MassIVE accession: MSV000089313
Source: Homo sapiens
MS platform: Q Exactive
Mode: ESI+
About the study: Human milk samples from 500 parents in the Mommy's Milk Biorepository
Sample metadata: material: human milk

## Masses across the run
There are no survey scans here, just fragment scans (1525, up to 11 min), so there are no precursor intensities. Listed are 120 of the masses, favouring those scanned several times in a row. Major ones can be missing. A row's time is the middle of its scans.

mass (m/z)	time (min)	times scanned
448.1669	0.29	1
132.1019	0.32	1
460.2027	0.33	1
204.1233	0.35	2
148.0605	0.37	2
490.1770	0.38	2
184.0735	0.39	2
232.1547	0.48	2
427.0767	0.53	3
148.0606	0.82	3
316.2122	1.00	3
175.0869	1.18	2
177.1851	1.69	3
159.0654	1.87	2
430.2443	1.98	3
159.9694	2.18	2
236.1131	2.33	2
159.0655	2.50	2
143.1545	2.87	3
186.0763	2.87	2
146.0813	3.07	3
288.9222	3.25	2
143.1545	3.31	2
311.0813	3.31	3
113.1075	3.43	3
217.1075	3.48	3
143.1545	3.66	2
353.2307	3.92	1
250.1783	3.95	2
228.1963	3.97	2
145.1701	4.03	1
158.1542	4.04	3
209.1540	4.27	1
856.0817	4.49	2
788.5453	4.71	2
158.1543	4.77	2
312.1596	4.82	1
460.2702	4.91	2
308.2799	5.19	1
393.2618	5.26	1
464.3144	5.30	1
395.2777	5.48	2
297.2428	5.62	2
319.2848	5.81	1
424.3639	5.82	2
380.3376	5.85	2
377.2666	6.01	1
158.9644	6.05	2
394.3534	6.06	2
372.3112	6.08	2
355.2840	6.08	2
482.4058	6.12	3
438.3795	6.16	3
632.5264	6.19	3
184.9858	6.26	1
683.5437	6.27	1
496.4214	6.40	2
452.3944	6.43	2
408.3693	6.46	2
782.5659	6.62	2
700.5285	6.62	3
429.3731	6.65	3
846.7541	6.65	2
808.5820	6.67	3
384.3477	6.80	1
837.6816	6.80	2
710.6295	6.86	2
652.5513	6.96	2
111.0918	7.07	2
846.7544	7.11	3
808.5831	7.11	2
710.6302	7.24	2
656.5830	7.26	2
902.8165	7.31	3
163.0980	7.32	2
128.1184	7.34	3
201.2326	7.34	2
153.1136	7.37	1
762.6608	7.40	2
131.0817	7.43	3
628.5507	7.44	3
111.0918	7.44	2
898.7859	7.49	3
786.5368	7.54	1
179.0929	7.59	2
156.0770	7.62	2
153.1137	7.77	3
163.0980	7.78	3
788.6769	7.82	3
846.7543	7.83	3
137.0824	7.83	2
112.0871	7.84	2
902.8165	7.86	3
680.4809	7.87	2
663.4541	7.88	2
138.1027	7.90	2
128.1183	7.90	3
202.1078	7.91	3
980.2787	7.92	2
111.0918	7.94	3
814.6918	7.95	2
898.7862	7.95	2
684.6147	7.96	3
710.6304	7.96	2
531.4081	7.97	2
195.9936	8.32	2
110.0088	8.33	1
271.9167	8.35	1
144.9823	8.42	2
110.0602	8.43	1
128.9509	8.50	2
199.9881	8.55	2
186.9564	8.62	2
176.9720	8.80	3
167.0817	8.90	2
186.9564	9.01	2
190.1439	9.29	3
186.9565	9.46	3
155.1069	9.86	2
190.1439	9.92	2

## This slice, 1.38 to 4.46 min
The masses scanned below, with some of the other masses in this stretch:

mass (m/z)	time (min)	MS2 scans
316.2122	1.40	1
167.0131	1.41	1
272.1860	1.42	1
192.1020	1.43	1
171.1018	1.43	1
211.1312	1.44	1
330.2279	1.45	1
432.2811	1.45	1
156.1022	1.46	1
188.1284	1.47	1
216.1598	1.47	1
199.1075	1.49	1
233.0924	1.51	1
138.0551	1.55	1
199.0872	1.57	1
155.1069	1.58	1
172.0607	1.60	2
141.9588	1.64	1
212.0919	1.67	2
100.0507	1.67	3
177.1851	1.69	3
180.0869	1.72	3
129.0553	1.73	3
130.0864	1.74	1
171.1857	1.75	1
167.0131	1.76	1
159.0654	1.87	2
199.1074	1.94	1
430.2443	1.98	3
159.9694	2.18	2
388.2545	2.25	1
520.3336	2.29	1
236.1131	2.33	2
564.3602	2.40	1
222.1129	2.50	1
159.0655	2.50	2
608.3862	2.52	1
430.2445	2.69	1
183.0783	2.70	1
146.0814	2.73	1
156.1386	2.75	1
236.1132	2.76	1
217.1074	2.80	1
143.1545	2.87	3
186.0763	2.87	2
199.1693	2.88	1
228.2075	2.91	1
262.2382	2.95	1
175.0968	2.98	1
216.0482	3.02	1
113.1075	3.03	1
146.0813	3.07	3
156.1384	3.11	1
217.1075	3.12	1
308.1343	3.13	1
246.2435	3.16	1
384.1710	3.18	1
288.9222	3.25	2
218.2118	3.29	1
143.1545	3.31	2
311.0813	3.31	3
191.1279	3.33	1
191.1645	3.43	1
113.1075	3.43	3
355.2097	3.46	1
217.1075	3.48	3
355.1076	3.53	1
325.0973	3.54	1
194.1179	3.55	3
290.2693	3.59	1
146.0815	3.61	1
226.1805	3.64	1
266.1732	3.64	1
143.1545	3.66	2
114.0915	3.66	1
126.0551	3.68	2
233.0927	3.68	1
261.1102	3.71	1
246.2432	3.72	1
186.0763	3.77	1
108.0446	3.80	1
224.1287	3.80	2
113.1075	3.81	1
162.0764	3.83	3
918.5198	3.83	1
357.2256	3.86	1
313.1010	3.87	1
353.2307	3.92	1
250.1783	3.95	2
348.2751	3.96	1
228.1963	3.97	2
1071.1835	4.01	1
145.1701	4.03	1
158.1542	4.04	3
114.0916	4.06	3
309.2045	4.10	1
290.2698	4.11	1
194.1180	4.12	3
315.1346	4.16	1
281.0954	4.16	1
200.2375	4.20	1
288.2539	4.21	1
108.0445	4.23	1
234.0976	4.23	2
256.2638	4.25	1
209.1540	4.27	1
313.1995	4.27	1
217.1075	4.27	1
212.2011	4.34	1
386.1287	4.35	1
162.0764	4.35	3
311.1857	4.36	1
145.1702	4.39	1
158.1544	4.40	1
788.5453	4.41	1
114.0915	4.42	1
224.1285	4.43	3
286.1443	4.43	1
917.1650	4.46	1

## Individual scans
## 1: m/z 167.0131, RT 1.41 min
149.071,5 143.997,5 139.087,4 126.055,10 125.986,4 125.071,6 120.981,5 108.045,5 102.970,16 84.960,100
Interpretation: Probably not a sample metabolite as such: calcium adduct ion, CaC5H7N2O2+. Confidence 0.65.

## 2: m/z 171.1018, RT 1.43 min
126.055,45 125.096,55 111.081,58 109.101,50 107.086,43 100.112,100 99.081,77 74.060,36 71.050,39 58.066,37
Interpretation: C9H15O3+; most likely C9H14O3 as [M+H]+. No structure assigned. Confidence 0.86.
Fragment ions: 125.096 C8H13O+ loss of CH2O2; 111.081 C7H11O+ loss of C2H4O2; 109.101 C8H13+ loss of CH2O3; 107.086 C8H11+ loss of CH2O2 + H2O; 99.081 C6H11O+ loss of C3H4O2; 71.050 C4H7O+

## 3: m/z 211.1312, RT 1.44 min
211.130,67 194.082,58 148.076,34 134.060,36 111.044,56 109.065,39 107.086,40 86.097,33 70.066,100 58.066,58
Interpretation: Low-mass fragments fit 111.044 C6H7O2+, 109.065 C7H9O+, 107.086 C8H11+, 86.097 C5H12N+. Commonly read as 86.097 (leucine or isoleucine immonium), though other structures fit.

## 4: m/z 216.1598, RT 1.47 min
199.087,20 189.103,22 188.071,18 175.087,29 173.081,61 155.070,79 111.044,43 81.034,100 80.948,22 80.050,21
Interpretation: Best ion formula, uncertain: C11H22NO3+. Confidence 0.80.
Fragment ions: 111.044 C6H7O2+; 81.034 C5H5O+

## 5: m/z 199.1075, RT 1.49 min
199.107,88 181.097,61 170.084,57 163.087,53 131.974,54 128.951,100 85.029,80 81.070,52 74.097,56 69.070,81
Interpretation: Precursor loses H2O to 181.097, 2 H2O to 163.087. Low-mass fragments fit 85.029 C4H5O2+, 81.070 C6H9+, 74.097 C4H12N+, 69.070 C5H9+.

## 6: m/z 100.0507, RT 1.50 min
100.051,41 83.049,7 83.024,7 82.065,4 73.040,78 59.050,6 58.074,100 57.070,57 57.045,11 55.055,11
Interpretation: C3H6N3O+; most likely C3H5N3O as [M+H]+. No structure assigned. Much of the strong signal is not assigned to this ion.

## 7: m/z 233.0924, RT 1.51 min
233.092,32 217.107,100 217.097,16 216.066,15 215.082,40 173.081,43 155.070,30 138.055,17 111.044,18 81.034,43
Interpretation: Ion formula C12H13N2O3+; adduct and structure open. Confidence 0.97.
Fragment ions: 233.092 C12H13N2O3+ precursor; 216.066 C12H10NO3+ loss of NH3; 215.082 C12H11N2O2+ loss of H2O; 155.070 C8H11O3+ loss of C4H2N2; 138.055 C7H8NO2+ loss of C5H5NO; 111.044 C6H7O2+; 81.034 C5H5O+

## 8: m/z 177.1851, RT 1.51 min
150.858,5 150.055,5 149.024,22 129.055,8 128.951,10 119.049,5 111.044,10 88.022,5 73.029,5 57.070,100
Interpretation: Best ion formula, uncertain: C10H25O2+. Confidence 0.71.
Fragment ions: 57.070 C4H9+

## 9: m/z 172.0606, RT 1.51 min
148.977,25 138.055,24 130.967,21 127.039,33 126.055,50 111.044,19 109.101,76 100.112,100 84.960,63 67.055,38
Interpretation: Ion formula C7H10NO4+; adduct and structure open. A better scan would help confirm this. Much of the strong signal is not assigned to this ion.

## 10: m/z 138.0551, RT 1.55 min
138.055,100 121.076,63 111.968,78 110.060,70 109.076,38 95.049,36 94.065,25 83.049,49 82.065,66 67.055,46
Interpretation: Ion formula C7H8NO2+; adduct and structure open. Confidence 0.99.
Fragment ions: 138.055 C7H8NO2+ precursor; 110.060 C6H8NO+ loss of CO; 95.049 C6H7O+ loss of HNCO; 94.065 C6H8N+ loss of CO2; 83.049 C5H7O+ loss of C2HNO; 82.065 C5H8N+ loss of C2O2; 67.055 C5H7+ loss of C2HNO2

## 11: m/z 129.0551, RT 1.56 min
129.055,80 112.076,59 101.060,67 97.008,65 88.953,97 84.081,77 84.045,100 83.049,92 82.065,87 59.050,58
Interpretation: Precursor loses CO to 101.060, CH2O2 to 83.049. Low-mass fragments fit 101.060 C5H9O2+, 84.045 C4H6NO+, 83.049 C5H7O+, 59.050 C3H7O+. Commonly read as 84.045 (glutamate or glutamine fragment), though other structures fit.

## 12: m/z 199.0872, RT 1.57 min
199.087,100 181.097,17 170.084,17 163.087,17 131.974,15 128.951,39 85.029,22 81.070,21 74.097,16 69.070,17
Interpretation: Best ion formula, uncertain: C12H11N2O+. A better scan would help confirm this.

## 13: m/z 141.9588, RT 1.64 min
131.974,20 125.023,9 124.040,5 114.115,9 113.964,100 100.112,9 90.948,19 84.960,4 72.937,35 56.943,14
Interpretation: Reads as inorganic or metal-containing ion. Confidence 0.80.

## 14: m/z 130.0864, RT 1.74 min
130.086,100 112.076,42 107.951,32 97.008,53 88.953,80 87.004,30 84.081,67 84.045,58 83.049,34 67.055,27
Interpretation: C6H12NO2+; most likely C6H11NO2 as [M+H]+. No structure assigned. Confidence 0.79.
Fragment ions: 130.086 C6H12NO2+ precursor; 112.076 C6H10NO+ loss of H2O; 84.081 C5H10N+ loss of CH2O2; 84.045 C4H6NO+ loss of C2H6O; 83.049 C5H7O+ loss of CH5NO; 67.055 C5H7+ loss of CH5NO2

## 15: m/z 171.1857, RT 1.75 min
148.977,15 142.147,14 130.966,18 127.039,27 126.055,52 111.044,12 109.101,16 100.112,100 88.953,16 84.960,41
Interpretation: C10H23N2+; most likely C10H22N2 as [M+H]+. No structure assigned. Much of the strong signal is not assigned to this ion.

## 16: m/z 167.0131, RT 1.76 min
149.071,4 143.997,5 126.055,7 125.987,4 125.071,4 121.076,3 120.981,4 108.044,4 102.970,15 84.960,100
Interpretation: Probably not a sample metabolite as such: calcium adduct ion, CaC5H7N2O2+. Confidence 0.65.

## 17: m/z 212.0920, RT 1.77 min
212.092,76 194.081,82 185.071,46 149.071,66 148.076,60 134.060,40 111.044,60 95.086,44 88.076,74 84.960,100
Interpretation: Precursor loses H2O to 194.081, CH2O2 + H2O to 148.076. Low-mass fragments fit 111.044 C6H7O2+, 95.086 C7H11+, 88.076 C4H10NO+.

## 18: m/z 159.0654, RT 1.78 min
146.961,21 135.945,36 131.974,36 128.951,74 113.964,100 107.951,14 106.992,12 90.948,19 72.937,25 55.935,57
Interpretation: Best ion formula, uncertain: C7H11O4+. May be an in-source fragment. Much of the strong signal is not assigned to this ion.

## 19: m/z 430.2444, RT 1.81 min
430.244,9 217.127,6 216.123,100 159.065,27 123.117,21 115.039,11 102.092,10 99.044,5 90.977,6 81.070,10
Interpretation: [M+H]+ of C21H35NO8, probably COC(=O)CCC(=O)OCCN1C(C)(C)CC(OC(=O)CCC(=O)OC)CC1(C)C. Confidence 0.77. Class: Carboxylic acids and derivatives.
Candidates for C21H35NO8 [M+H]+, with the chance of each: 77% COC(=O)CCC(=O)OCCN1C(C)(C)CC(OC(=O)CCC(=O)OC)CC1(C)C; 23% something else
Fragment ions: 430.244 C21H36NO8+ precursor; 216.123 C10H18NO4+; 159.065 C7H11O4+ from *CCOC(=O)CCC(=O)OC; 123.117 C9H15+; 115.039 C5H7O3+ from *C(=O)CCC(=O)OC; 102.092 C5H12NO+; 99.044 C5H7O2+; 81.070 C6H9+

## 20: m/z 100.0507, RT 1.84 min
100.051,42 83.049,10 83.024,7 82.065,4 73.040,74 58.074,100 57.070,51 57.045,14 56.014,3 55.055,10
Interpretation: C3H6N3O+; most likely C3H5N3O as [M+H]+. No structure assigned. Much of the strong signal is not assigned to this ion.

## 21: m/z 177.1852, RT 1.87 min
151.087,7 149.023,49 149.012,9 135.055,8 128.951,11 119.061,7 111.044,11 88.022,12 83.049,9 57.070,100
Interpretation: Best ion formula, uncertain: C10H25O2+. Confidence 0.71.
Fragment ions: 57.070 C4H9+

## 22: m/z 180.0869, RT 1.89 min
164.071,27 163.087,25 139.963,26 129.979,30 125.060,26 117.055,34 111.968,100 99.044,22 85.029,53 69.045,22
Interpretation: Best ion formula, uncertain: C6H14NO5+. Much of the strong signal is not assigned to this ion.

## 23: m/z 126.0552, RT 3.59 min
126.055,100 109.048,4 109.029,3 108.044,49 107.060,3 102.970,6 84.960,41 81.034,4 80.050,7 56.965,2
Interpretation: C6H8NO2+; most likely C6H7NO2 as [M+H]+. No structure assigned. Confidence 0.96. Class: Phenols.
Candidates for C6H7NO2 [M+H]+, with the chance of each: 11% 4-aminobenzene-1,3-diol, Nc1ccc(O)cc1O; 11% 4-Aminocatechol, Nc1ccc(O)c(O)c1; 7% 3-aminobenzene-1,2-diol, Nc1cccc(O)c1O; 5% 2-aminobenzene-1,3-diol, Nc1c(O)cccc1O; 4% aminohydroquinone, Nc1cc(O)ccc1O; 62% something else
Fragment ions: 126.055 C6H8NO2+ precursor; 109.029 C6H5O2+ loss of NH3; 108.044 C6H6NO+ loss of H2O; 81.034 C5H5O+ loss of CH3NO; 80.050 C5H6N+ loss of CH2O2

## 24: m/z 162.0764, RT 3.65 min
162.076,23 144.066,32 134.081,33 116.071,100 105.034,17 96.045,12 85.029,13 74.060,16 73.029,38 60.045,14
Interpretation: Ion formula C6H12NO4+; adduct and structure open. Confidence 1.00.
Fragment ions: 162.076 C6H12NO4+ precursor; 144.066 C6H10NO3+ loss of H2O; 134.081 C5H12NO3+ loss of CO; 116.071 C5H10NO2+ loss of CH2O2; 96.045 C5H6NO+; 85.029 C4H5O2+ loss of C2H7NO2; 74.060 C3H8NO+ loss of C3H4O3; 73.029 C3H5O2+ loss of C3H7NO2; 60.045 C2H6NO+

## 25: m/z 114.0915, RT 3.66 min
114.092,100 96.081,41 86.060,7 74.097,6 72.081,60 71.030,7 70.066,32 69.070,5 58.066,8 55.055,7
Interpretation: C6H12NO+; most likely C6H11NO as [M+H]+. No structure assigned. Confidence 0.88.
Candidates for C6H11NO [M+H]+, with the chance of each: 8% 3-iminohexan-2-one, CCCC(=N)C(C)=O; 5% 2-Acetylpyrrolidine, CC(=O)C1CCCN1; 3% 5-iminohexan-2-one, CC(=N)CCC(C)=O; 84% something else
Fragment ions: 114.092 C6H12NO+ precursor; 96.081 C6H10N+ loss of H2O; 86.060 C4H8NO+ loss of C2H4; 72.081 C4H10N+ loss of C2H2O; 70.066 C4H8N+ loss of C2H4O; 69.070 C5H9+ loss of CH3NO; 58.066 C3H8N+ loss of C3H4O; 55.055 C4H7+ loss of C2H5NO

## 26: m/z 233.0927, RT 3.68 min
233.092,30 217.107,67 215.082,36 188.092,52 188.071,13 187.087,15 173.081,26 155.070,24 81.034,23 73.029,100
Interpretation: Ion formula C12H13N2O3+; adduct and structure open. Confidence 0.94.
Fragment ions: 233.092 C12H13N2O3+ precursor; 215.082 C12H11N2O2+ loss of H2O; 188.071 C11H10NO2+ loss of CH3NO; 187.087 C11H11N2O+ loss of CH2O2; 155.070 C8H11O3+ loss of C4H2N2; 81.034 C5H5O+; 73.029 C3H5O2+

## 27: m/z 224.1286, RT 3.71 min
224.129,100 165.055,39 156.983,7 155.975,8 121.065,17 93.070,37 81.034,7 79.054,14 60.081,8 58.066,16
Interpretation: Ion formula C12H18NO3+; adduct and structure open. Confidence 1.00.
Fragment ions: 224.129 C12H18NO3+ precursor; 165.055 C9H9O3+ loss of C3H9N; 121.065 C8H9O+; 93.070 C7H9+; 81.034 C5H5O+; 79.054 C6H7+; 60.081 C3H10N+; 58.066 C3H8N+

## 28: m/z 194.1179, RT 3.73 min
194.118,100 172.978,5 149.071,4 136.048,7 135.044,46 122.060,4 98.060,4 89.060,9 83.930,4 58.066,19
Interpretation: C11H16NO2+; most likely C11H15NO2 as [M+H]+. No structure assigned. Confidence 0.94.
Fragment ions: 194.118 C11H16NO2+ precursor; 135.044 C8H7O2+ loss of C3H9N; 122.060 C7H8NO+ loss of C4H8O; 98.060 C5H8NO+ loss of C6H8O; 58.066 C3H8N+

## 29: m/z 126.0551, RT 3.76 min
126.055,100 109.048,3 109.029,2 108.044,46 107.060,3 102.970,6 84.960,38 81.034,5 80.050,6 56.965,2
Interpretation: C6H8NO2+; most likely C6H7NO2 as [M+H]+. No structure assigned. Confidence 0.96. Class: Phenols.
Candidates for C6H7NO2 [M+H]+, with the chance of each: 6% 4-aminobenzene-1,3-diol, Nc1ccc(O)cc1O; 6% 4-Aminocatechol, Nc1ccc(O)c(O)c1; 6% 3-aminobenzene-1,2-diol, Nc1cccc(O)c1O; 5% 2-aminobenzene-1,3-diol, Nc1c(O)cccc1O; 4% aminohydroquinone, Nc1cc(O)ccc1O; 73% something else
Fragment ions: 126.055 C6H8NO2+ precursor; 109.029 C6H5O2+ loss of NH3; 108.044 C6H6NO+ loss of H2O; 81.034 C5H5O+ loss of CH3NO; 80.050 C5H6N+ loss of CH2O2

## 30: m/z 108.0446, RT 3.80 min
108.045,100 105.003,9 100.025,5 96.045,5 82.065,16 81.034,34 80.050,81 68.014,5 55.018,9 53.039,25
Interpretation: Ion formula C6H6NO+; adduct and structure open. Confidence 0.99.
Candidates, with the chance of each: 18% 3-amino-4-hydroxycyclohexa-2,5-dien-1-one, NC1=CC(=O)C=CC1O as [M+H-H2O]+; 5% Pyridine-3-carbaldehyde, O=Cc1cccnc1 as [M+H]+; 77% something else
Fragment ions: 108.045 C6H6NO+ precursor; 81.034 C5H5O+ loss of HCN; 80.050 C5H6N+ loss of CO; 68.014 C3H2NO+ loss of C3H4; 55.018 C3H3O+ loss of C3H3N; 53.039 C4H5+ loss of C2HNO

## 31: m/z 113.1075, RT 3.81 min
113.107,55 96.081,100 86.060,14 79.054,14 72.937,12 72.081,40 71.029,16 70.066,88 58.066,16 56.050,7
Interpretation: Ion formula C6H13N2+; adduct and structure open. Confidence 1.00.
Fragment ions: 113.107 C6H13N2+ precursor; 96.081 C6H10N+ loss of NH3; 72.081 C4H10N+ loss of C2H3N; 70.066 C4H8N+ loss of C2H5N; 58.066 C3H8N+ loss of C3H5N; 56.050 C3H6N+ loss of C3H7N

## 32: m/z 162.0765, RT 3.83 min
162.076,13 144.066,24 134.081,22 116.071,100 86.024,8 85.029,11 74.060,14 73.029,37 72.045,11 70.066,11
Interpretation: Ion formula C6H12NO4+; adduct and structure open. Confidence 1.00.
Fragment ions: 162.076 C6H12NO4+ precursor; 144.066 C6H10NO3+ loss of H2O; 134.081 C5H12NO3+ loss of CO; 116.071 C5H10NO2+ loss of CH2O2; 86.024 C3H4NO2+ loss of C3H8O2; 85.029 C4H5O2+ loss of C2H7NO2; 74.060 C3H8NO+ loss of C3H4O3; 73.029 C3H5O2+ loss of C3H7NO2; 72.045 C3H6NO+ loss of C3H6O3; 70.066 C4H8N+ loss of C2H4O4

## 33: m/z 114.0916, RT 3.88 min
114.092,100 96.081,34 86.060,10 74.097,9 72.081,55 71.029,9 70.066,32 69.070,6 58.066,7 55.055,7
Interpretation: C6H12NO+; most likely C6H11NO as [M+H]+. No structure assigned. Confidence 0.88.
Candidates for C6H11NO [M+H]+, with the chance of each: 8% 3-iminohexan-2-one, CCCC(=N)C(C)=O; 5% 2-Acetylpyrrolidine, CC(=O)C1CCCN1; 3% 5-iminohexan-2-one, CC(=N)CCC(C)=O; 84% something else
Fragment ions: 114.092 C6H12NO+ precursor; 96.081 C6H10N+ loss of H2O; 86.060 C4H8NO+ loss of C2H4; 72.081 C4H10N+ loss of C2H2O; 70.066 C4H8N+ loss of C2H4O; 69.070 C5H9+ loss of CH3NO; 58.066 C3H8N+ loss of C3H4O; 55.055 C4H7+ loss of C2H5NO

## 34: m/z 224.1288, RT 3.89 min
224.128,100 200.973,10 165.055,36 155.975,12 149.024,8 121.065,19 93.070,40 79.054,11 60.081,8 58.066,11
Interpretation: Ion formula C12H18NO3+; adduct and structure open. Confidence 1.00.
Fragment ions: 224.128 C12H18NO3+ precursor; 165.055 C9H9O3+ loss of C3H9N; 121.065 C8H9O+; 93.070 C7H9+; 79.054 C6H7+; 60.081 C3H10N+; 58.066 C3H8N+

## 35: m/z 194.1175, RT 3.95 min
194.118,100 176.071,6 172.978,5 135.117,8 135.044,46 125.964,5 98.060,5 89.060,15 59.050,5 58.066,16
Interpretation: Ion formula C11H16NO2+; adduct and structure open. Confidence 0.99.
Candidates, with the chance of each: 22% (3-carboxyphenyl)methyl-trimethylazanium, C[N+](C)(C)Cc1cccc(C(=O)O)c1 as [M]+; 17% (4-carboxyphenyl)methyl-trimethylazanium, C[N+](C)(C)Cc1ccc(C(=O)O)cc1 as [M]+; 11% 1,3-Benzodioxolylbutanamine, CCC(N)Cc1ccc2c(c1)OCO2 as [M+H]+; 3% C[N+](C)(C)CC(=O)c1ccc(O)cc1 as [M]+ (in silico); 47% something else
Fragment ions: 194.118 C11H16NO2+ precursor; 135.117 C10H15+ loss of CHNO2; 135.044 C8H7O2+ loss of C3H9N; 98.060 C5H8NO+ loss of C6H8O; 59.050 C3H7O+; 58.066 C3H8N+

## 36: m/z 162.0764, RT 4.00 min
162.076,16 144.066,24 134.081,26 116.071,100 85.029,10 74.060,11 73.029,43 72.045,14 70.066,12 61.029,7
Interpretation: Ion formula C6H12NO4+; adduct and structure open. Confidence 1.00.
Fragment ions: 162.076 C6H12NO4+ precursor; 144.066 C6H10NO3+ loss of H2O; 134.081 C5H12NO3+ loss of CO; 116.071 C5H10NO2+ loss of CH2O2; 85.029 C4H5O2+ loss of C2H7NO2; 74.060 C3H8NO+ loss of C3H4O3; 73.029 C3H5O2+ loss of C3H7NO2; 72.045 C3H6NO+ loss of C3H6O3; 70.066 C4H8N+ loss of C2H4O4; 61.029 C2H5O2+

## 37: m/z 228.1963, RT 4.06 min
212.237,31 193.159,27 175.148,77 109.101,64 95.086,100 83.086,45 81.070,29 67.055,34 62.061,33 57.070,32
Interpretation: Ion formula C13H26NO2+; adduct and structure open. Confidence 1.00.
Fragment ions: 193.159 C13H21O+ loss of H2O + NH3; 175.148 C13H19+ loss of 2 H2O + NH3; 109.101 C8H13+; 95.086 C7H11+; 83.086 C6H11+; 81.070 C6H9+; 67.055 C5H7+; 62.061 C2H8NO+; 57.070 C4H9+

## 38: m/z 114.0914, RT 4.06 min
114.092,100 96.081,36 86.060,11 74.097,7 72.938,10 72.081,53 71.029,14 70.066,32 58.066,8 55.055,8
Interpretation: Ion formula C6H12NO+; adduct and structure open. Confidence 1.00.
Fragment ions: 114.092 C6H12NO+ precursor; 96.081 C6H10N+ loss of H2O; 86.060 C4H8NO+ loss of C2H4; 72.081 C4H10N+ loss of C2H2O; 70.066 C4H8N+ loss of C2H4O; 58.066 C3H8N+ loss of C3H4O; 55.055 C4H7+ loss of C2H5NO

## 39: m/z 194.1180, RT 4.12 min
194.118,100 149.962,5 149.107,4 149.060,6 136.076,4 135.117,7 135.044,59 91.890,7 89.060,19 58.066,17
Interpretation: Ion formula C11H16NO2+; adduct and structure open. Confidence 0.99.
Candidates, with the chance of each: 22% (3-carboxyphenyl)methyl-trimethylazanium, C[N+](C)(C)Cc1cccc(C(=O)O)c1 as [M]+; 17% (4-carboxyphenyl)methyl-trimethylazanium, C[N+](C)(C)Cc1ccc(C(=O)O)cc1 as [M]+; 11% 1,3-Benzodioxolylbutanamine, CCC(N)Cc1ccc2c(c1)OCO2 as [M+H]+; 3% C[N+](C)(C)CC(=O)c1ccc(O)cc1 as [M]+ (in silico); 47% something else
Fragment ions: 194.118 C11H16NO2+ precursor; 149.060 C9H9O2+ loss of C2H7N; 136.076 C8H10NO+ loss of C3H6O; 135.117 C10H15+ loss of CHNO2; 135.044 C8H7O2+ loss of C3H9N; 58.066 C3H8N+

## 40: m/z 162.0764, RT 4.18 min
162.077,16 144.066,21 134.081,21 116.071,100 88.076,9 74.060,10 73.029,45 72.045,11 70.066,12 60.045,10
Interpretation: Ion formula C6H12NO4+; adduct and structure open. Confidence 1.00.
Fragment ions: 162.077 C6H12NO4+ precursor; 144.066 C6H10NO3+ loss of H2O; 134.081 C5H12NO3+ loss of CO; 116.071 C5H10NO2+ loss of CH2O2; 88.076 C4H10NO+ loss of C2H2O3; 74.060 C3H8NO+ loss of C3H4O3; 73.029 C3H5O2+ loss of C3H7NO2; 72.045 C3H6NO+ loss of C3H6O3; 70.066 C4H8N+ loss of C2H4O4; 60.045 C2H6NO+

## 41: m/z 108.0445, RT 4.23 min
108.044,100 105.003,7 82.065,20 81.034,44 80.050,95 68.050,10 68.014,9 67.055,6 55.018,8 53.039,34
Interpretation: Ion formula C6H6NO+; adduct and structure open. Confidence 0.99.
Candidates, with the chance of each: 18% 3-amino-4-hydroxycyclohexa-2,5-dien-1-one, NC1=CC(=O)C=CC1O as [M+H-H2O]+; 5% Pyridine-3-carbaldehyde, O=Cc1cccnc1 as [M+H]+; 77% something else
Fragment ions: 108.044 C6H6NO+ precursor; 81.034 C5H5O+ loss of HCN; 80.050 C5H6N+ loss of CO; 68.014 C3H2NO+ loss of C3H4; 55.018 C3H3O+ loss of C3H3N; 53.039 C4H5+ loss of C2HNO

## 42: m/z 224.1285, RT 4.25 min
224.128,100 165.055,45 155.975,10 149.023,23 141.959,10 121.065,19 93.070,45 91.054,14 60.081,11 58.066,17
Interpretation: Ion formula C12H18NO3+; adduct and structure open. Confidence 0.93.
Fragment ions: 224.128 C12H18NO3+ precursor; 165.055 C9H9O3+ loss of C3H9N; 121.065 C8H9O+; 93.070 C7H9+; 91.054 C7H7+; 60.081 C3H10N+; 58.066 C3H8N+

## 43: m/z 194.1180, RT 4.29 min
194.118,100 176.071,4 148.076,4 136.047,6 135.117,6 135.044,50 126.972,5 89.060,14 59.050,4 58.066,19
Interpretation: Ion formula C11H16NO2+; adduct and structure open. Confidence 0.99.
Candidates, with the chance of each: 22% (3-carboxyphenyl)methyl-trimethylazanium, C[N+](C)(C)Cc1cccc(C(=O)O)c1 as [M]+; 17% (4-carboxyphenyl)methyl-trimethylazanium, C[N+](C)(C)Cc1ccc(C(=O)O)cc1 as [M]+; 11% 1,3-Benzodioxolylbutanamine, CCC(N)Cc1ccc2c(c1)OCO2 as [M+H]+; 3% C[N+](C)(C)CC(=O)c1ccc(O)cc1 as [M]+ (in silico); 47% something else
Fragment ions: 194.118 C11H16NO2+ precursor; 148.076 C9H10NO+ loss of C2H6O; 135.117 C10H15+ loss of CHNO2; 135.044 C8H7O2+ loss of C3H9N; 59.050 C3H7O+; 58.066 C3H8N+

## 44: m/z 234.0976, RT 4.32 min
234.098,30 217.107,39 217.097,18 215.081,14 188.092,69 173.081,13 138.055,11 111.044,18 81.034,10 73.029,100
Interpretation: Ion formula C9H16NO6+; adduct and structure open. Confidence 0.97.
Candidates for C9H15NO6 [M+H]+, with the chance of each: 17% 2-[bis(2-formyloxyethyl)amino]ethyl formate, O=COCCN(CCOC=O)CCOC=O; 4% 2-[(1-carboxy-2-methylpropyl)amino]butanedioic acid, CC(C)C(NC(CC(=O)O)C(=O)O)C(=O)O; 3% 2-[[(1S)-1-carboxyethyl]amino]hexanedioic acid, CC(NC(CCCC(=O)O)C(=O)O)C(=O)O; 76% something else
Fragment ions: 234.098 C9H16NO6+ precursor; 188.092 C8H14NO4+ loss of CH2O2; 173.081 C8H13O4+ loss of CH3NO2; 138.055 C7H8NO2+; 111.044 C6H7O2+; 81.034 C5H5O+; 73.029 C3H5O2+

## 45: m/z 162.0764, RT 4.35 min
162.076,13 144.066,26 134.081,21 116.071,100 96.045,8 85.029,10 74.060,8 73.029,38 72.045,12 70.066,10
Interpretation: Ion formula C6H12NO4+; adduct and structure open. Confidence 1.00.
Fragment ions: 162.076 C6H12NO4+ precursor; 144.066 C6H10NO3+ loss of H2O; 134.081 C5H12NO3+ loss of CO; 116.071 C5H10NO2+ loss of CH2O2; 96.045 C5H6NO+; 85.029 C4H5O2+ loss of C2H7NO2; 74.060 C3H8NO+ loss of C3H4O3; 73.029 C3H5O2+ loss of C3H7NO2; 72.045 C3H6NO+ loss of C3H6O3; 70.066 C4H8N+ loss of C2H4O4

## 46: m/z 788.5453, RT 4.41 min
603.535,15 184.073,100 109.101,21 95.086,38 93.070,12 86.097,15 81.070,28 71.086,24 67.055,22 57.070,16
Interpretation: C42H79NO10P+; most likely C42H78NO10P as [M+H]+. No structure assigned. Confidence 1.00.
Fragment ions: 603.535 C39H71O4+; 184.073 C5H15NO4P+; 109.101 C8H13+; 95.086 C7H11+; 93.070 C7H9+; 86.097 C5H12N+; 81.070 C6H9+; 71.086 C5H11+; 67.055 C5H7+; 57.070 C4H9+

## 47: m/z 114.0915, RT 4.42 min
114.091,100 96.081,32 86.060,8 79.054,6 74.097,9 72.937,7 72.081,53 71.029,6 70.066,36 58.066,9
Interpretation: Ion formula C6H12NO+; adduct and structure open. Confidence 1.00.
Fragment ions: 114.091 C6H12NO+ precursor; 96.081 C6H10N+ loss of H2O; 86.060 C4H8NO+ loss of C2H4; 79.054 C6H7+ loss of H2O + NH3; 72.081 C4H10N+ loss of C2H2O; 70.066 C4H8N+ loss of C2H4O; 58.066 C3H8N+ loss of C3H4O

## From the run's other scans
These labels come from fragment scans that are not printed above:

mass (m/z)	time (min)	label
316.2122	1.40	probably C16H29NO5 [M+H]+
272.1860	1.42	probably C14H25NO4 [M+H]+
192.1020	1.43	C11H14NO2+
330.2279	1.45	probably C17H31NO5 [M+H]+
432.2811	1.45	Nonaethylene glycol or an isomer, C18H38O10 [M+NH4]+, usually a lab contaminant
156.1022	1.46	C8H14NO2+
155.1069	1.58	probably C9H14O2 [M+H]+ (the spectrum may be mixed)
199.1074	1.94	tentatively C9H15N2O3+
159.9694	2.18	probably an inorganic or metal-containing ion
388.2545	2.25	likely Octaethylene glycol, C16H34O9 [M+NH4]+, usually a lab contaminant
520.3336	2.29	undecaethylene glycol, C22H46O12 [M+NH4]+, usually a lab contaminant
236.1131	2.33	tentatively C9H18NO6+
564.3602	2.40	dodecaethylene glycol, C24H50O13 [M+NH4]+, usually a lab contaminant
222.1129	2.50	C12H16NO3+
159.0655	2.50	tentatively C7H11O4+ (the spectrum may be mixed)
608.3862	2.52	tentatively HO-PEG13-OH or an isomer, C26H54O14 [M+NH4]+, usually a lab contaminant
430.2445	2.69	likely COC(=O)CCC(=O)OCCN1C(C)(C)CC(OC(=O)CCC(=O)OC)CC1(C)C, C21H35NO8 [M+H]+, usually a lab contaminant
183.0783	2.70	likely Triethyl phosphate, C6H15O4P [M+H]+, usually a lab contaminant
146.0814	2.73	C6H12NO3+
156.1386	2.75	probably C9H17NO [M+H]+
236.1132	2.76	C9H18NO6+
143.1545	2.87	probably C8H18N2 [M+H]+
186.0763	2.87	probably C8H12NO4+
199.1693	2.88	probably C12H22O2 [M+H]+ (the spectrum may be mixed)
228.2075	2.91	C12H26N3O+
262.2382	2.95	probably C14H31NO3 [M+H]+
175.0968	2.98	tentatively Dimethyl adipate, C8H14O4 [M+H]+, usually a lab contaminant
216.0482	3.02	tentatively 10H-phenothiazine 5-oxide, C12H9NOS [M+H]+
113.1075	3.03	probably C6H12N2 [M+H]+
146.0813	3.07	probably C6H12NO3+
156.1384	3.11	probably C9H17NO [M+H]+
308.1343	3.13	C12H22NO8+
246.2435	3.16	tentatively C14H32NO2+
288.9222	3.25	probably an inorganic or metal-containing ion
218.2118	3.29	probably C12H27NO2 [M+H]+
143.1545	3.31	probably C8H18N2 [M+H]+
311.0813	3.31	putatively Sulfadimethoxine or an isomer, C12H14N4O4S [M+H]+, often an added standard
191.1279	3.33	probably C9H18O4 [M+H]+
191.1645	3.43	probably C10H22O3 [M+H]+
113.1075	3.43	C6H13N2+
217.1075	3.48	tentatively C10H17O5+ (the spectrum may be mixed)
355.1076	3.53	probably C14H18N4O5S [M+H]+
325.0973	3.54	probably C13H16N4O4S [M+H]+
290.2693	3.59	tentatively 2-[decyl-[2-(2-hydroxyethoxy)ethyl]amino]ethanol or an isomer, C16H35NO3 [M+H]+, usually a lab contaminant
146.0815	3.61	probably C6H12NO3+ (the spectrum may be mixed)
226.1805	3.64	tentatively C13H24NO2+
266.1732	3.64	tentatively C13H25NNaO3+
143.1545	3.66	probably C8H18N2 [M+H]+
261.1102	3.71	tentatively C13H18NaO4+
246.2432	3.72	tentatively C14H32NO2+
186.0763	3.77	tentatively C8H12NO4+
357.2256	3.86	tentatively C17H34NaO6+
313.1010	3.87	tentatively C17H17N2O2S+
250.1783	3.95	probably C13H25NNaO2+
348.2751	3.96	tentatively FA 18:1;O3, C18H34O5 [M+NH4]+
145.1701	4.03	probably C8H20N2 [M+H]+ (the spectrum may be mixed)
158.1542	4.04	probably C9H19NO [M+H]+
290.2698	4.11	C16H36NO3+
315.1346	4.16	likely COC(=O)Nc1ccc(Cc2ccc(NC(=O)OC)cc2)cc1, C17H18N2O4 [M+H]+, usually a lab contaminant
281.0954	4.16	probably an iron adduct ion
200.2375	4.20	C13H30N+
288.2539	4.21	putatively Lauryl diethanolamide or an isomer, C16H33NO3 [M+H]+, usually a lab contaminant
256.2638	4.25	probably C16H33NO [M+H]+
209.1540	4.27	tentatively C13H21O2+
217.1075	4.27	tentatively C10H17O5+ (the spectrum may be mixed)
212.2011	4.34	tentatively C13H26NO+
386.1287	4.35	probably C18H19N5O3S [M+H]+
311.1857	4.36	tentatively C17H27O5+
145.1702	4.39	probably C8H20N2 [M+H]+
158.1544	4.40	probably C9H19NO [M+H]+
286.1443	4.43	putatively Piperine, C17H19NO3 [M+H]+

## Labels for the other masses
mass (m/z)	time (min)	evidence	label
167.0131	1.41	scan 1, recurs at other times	probably a calcium adduct ion (perhaps background, or a peak's tail)
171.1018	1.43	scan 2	probably C9H14O3 [M+H]+
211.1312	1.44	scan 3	unknown
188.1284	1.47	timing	probably [M+NH4]+ of the molecule that gives 171.1018 (C9H14O3)
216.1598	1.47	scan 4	tentatively C11H22NO3+
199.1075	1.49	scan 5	unknown
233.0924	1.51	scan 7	C12H13N2O3+
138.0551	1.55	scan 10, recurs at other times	C7H8NO2+ (perhaps background, or a peak's tail)
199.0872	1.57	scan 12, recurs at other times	tentatively C12H11N2O+ (perhaps background, or a peak's tail)
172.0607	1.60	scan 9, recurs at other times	probably C7H10NO4+ (the spectrum may be mixed) (perhaps background, or a peak's tail)
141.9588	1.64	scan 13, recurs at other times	probably an inorganic or metal-containing ion (perhaps background, or a peak's tail)
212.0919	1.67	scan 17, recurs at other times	unknown (perhaps background, or a peak's tail)
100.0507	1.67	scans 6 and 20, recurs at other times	probably C3H5N3O [M+H]+ (the spectrum may be mixed) (perhaps background, or a peak's tail)
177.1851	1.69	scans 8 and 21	tentatively C10H25O2+
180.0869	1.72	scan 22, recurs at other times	tentatively C6H14NO5+ (the spectrum may be mixed) (perhaps background, or a peak's tail)
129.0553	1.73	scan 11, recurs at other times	unknown (perhaps background, or a peak's tail)
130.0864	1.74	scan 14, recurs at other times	probably C6H11NO2 [M+H]+ (perhaps background, or a peak's tail)
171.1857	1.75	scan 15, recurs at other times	probably C10H22N2 [M+H]+ (the spectrum may be mixed) (perhaps background, or a peak's tail)
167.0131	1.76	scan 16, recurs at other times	probably a calcium adduct ion (perhaps background, or a peak's tail)
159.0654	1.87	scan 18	tentatively C7H11O4+ (the spectrum may be mixed)
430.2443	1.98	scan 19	likely COC(=O)CCC(=O)OCCN1C(C)(C)CC(OC(=O)CCC(=O)OC)CC1(C)C, C21H35NO8 [M+H]+, usually a lab contaminant
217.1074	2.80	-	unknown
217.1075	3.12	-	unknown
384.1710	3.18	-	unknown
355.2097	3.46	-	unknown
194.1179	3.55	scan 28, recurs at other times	probably C11H15NO2 [M+H]+ (perhaps background, or a peak's tail)
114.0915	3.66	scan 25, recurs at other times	probably C6H11NO [M+H]+ (perhaps background, or a peak's tail)
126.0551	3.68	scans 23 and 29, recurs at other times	probably C6H7NO2 [M+H]+ (perhaps background, or a peak's tail)
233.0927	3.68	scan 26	C12H13N2O3+
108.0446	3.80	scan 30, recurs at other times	C6H6NO+ (perhaps background, or a peak's tail)
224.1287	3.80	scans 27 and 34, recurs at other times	C12H18NO3+ (perhaps background, or a peak's tail)
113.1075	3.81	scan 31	C6H13N2+
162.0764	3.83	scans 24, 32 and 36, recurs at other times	C6H12NO4+ (perhaps background, or a peak's tail)
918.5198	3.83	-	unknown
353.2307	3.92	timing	probably [M+Na]+ of the molecule that gives 348.2751 (tentatively FA 18:1;O3)
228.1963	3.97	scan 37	C13H26NO2+
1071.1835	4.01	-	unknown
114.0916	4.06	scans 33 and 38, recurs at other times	probably C6H11NO [M+H]+ (perhaps background, or a peak's tail)
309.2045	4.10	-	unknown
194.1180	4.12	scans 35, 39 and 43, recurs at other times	C11H16NO2+ (perhaps background, or a peak's tail)
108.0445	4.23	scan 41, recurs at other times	C6H6NO+ (perhaps background, or a peak's tail)
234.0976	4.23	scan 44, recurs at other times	C9H16NO6+ (perhaps background, or a peak's tail)
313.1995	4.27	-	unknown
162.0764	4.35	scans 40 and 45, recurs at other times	C6H12NO4+ (perhaps background, or a peak's tail)
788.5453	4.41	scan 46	probably C42H78NO10P [M+H]+
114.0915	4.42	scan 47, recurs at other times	C6H12NO+ (perhaps background, or a peak's tail)
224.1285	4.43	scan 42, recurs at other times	C12H18NO3+ (perhaps background, or a peak's tail)
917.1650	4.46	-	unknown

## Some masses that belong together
- At 1.43 min, 2 masses probably come from one molecule, C9H14O3: 171.1018 [M+H]+ and 188.1284 [M+NH4]+.
- At 3.96 min, 2 masses probably come from one molecule, tentatively FA 18:1;O3 (C18H34O5): 348.2751 [M+NH4]+ and 353.2307 [M+Na]+.